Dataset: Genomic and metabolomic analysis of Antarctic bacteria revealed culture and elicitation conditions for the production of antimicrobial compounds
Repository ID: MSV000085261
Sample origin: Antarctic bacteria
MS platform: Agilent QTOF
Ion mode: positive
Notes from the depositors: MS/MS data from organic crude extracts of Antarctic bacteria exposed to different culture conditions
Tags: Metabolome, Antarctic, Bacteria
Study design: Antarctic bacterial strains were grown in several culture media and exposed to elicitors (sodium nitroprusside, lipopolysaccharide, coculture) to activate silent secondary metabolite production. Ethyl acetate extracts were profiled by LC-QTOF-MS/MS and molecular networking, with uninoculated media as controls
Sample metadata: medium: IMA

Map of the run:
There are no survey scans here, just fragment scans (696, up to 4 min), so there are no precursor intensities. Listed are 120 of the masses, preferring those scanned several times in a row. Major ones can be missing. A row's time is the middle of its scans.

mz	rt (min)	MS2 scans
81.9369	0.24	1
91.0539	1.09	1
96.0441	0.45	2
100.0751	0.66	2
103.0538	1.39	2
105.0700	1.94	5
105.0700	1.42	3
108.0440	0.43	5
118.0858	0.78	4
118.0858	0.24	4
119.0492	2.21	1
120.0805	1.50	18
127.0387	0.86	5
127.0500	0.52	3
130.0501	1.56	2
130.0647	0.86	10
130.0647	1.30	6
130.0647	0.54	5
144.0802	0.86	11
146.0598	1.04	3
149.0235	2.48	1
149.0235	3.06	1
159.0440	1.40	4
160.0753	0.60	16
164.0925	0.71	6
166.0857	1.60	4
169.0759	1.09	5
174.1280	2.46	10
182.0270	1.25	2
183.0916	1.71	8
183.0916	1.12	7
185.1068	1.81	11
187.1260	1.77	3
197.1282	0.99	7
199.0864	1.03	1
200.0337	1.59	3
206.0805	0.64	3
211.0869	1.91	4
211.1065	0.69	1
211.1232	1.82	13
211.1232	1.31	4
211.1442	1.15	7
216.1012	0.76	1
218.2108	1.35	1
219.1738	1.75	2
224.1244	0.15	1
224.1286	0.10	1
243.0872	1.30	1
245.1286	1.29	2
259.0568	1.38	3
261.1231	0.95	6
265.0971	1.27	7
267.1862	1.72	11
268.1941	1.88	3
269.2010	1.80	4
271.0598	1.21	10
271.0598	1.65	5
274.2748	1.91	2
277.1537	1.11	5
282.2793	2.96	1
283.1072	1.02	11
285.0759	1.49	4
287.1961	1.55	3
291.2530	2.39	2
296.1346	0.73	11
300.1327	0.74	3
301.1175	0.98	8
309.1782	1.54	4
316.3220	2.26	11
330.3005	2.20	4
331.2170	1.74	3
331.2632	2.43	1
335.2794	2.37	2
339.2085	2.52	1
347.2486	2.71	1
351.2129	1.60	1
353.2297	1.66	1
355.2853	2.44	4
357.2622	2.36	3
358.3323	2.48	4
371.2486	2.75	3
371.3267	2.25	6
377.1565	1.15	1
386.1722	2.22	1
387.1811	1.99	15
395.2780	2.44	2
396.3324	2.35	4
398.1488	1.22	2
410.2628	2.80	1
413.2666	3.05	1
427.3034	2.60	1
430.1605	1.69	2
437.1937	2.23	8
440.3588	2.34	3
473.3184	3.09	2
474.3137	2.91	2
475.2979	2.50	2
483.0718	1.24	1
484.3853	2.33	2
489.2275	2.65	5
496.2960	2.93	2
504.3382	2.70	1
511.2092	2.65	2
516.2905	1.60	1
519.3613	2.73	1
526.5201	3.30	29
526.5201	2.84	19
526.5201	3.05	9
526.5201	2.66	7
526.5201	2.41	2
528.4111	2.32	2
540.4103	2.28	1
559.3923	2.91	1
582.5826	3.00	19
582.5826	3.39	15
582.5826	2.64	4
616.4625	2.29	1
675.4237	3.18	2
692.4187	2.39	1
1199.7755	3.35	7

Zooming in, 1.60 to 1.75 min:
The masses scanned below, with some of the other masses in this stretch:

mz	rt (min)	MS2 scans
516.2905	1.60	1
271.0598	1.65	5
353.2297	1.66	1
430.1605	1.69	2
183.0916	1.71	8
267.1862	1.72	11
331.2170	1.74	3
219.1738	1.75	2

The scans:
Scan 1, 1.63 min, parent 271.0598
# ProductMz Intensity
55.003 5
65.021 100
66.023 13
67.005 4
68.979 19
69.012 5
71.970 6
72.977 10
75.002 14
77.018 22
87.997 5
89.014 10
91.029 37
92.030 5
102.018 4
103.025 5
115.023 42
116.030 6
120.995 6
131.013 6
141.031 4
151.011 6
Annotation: Composition C15H11O5+; not identified further. A better scan would help confirm this. Much of the strong signal is not assigned to this ion.

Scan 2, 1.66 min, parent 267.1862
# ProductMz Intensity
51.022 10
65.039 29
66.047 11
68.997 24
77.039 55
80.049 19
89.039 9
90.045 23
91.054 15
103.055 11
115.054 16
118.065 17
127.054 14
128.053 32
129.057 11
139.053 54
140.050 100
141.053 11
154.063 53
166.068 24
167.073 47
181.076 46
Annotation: Best ion formula, uncertain: C18H23N2+. (p = 0.51).
Assigned peaks: 181.076 = C12H9N2+; 140.050 = C10H6N+; 139.053 = C11H7+; 127.054 = C10H7+; 118.065 = C8H8N+; 115.054 = C9H7+; 103.055 = C8H7+; 91.054 = C7H7+; 89.039 = C7H5+; 80.049 = C5H6N+; 77.039 = C6H5+; 65.039 = C5H5+; 51.022 = C4H3+

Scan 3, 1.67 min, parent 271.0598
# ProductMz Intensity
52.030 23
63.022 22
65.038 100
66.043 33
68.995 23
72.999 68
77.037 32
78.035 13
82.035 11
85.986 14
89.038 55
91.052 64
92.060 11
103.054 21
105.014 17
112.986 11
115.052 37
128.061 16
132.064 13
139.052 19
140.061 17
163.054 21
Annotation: Best ion formula, uncertain: C15H11O5+. (p = 0.86).
Assigned peaks: 163.054 = C13H7+; 112.986 = C4HO4+; 103.054 = C8H7+; 89.038 = C7H5+; 77.037 = C6H5+; 65.038 = C5H5+; 63.022 = C5H3+

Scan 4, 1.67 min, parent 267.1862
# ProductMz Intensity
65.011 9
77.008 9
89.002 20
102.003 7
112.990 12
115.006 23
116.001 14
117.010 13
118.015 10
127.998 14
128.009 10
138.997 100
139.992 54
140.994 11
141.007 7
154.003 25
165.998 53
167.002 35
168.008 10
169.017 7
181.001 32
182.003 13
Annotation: Best ion formula, uncertain: C18H23N2+. A better scan would help confirm this. Much of the strong signal is not assigned to this ion.

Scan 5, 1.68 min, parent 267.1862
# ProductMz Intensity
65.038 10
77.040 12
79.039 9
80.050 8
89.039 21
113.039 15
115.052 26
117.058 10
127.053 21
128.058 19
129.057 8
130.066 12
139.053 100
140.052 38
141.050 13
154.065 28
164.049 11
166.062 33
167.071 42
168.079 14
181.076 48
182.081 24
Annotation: Likely calcium adduct ion: CaC14H29NO+. (p = 0.55)

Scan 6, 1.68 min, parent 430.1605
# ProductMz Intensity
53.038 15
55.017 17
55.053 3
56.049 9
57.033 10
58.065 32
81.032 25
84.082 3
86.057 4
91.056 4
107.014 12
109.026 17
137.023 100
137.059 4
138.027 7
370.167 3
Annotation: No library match. Tentative formulas, best first: C21H24N3O7+, score 0.21. Small ions: 58.065 C3H8N+, 57.033 C3H5O+, 56.049 C3H6N+, 55.017 C3H3O+.

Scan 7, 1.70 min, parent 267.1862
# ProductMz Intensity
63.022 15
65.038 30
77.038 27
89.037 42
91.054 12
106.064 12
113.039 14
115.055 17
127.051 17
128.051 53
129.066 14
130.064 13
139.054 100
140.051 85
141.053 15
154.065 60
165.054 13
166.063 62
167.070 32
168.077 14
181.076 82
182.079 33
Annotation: Likely calcium adduct ion: CaC14H29NO+. (p = 0.55)

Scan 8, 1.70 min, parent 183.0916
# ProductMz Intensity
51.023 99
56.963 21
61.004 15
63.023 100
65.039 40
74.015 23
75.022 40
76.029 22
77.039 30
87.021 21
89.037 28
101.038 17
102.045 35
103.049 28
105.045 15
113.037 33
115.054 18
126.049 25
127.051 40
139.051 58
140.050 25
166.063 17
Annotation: Ion C12H11N2+, likely [M+H]+ of C12H10N2; structure open. A better scan would help confirm this. (p = 0.92).
Assigned peaks: 166.063 = C12H8N+; 140.050 = C10H6N+; 115.054 = C9H7+; 113.037 = C9H5+; 105.045 = C6H5N2+; 101.038 = C8H5+; 77.039 = C6H5+; 65.039 = C5H5+; 63.023 = C5H3+; 51.023 = C4H3+
Possible structures for C12H10N2 [M+H]+ (probability): 0.07 5,10-dihydrophenazine, c1ccc2c(c1)Nc1ccccc1N2; 0.05 9H-carbazol-3-amine, Nc1ccc2[nH]c3ccccc3c2c1; 0.88 not listed

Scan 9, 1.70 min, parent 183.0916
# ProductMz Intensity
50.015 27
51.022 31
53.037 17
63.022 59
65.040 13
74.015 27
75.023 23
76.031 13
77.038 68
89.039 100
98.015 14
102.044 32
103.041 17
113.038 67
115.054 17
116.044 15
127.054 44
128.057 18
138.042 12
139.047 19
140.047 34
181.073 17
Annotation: Ion C12H11N2+, likely [M+H]+ of C12H10N2; structure open. A better scan would help confirm this. (p = 0.92).
Assigned peaks: 127.054 = C10H7+; 115.054 = C9H7+; 113.038 = C9H5+; 89.039 = C7H5+; 77.038 = C6H5+; 65.040 = C5H5+; 63.022 = C5H3+; 53.037 = C4H5+; 51.022 = C4H3+
Possible structures for C12H10N2 [M+H]+ (probability): 0.07 5,10-dihydrophenazine, c1ccc2c(c1)Nc1ccccc1N2; 0.05 9H-carbazol-3-amine, Nc1ccc2[nH]c3ccccc3c2c1; 0.88 not listed

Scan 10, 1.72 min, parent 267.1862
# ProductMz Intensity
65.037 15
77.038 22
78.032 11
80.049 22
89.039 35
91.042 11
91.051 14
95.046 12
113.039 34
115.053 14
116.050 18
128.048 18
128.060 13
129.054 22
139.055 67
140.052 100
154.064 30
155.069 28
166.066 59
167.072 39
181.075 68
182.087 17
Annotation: Likely calcium adduct ion: CaC14H29NO+. (p = 0.55)

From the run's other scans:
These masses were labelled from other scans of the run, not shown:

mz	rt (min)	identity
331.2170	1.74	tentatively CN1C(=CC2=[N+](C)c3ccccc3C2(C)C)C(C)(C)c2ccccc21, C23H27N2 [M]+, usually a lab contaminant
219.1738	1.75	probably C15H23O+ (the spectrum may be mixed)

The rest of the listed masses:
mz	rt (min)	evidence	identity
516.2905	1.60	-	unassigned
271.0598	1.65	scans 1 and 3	probably C15H11O5+ (the spectrum may be mixed)
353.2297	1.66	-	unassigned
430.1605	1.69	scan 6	unassigned
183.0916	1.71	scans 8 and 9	probably C12H10N2 [M+H]+
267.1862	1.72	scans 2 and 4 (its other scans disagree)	tentatively C18H23N2+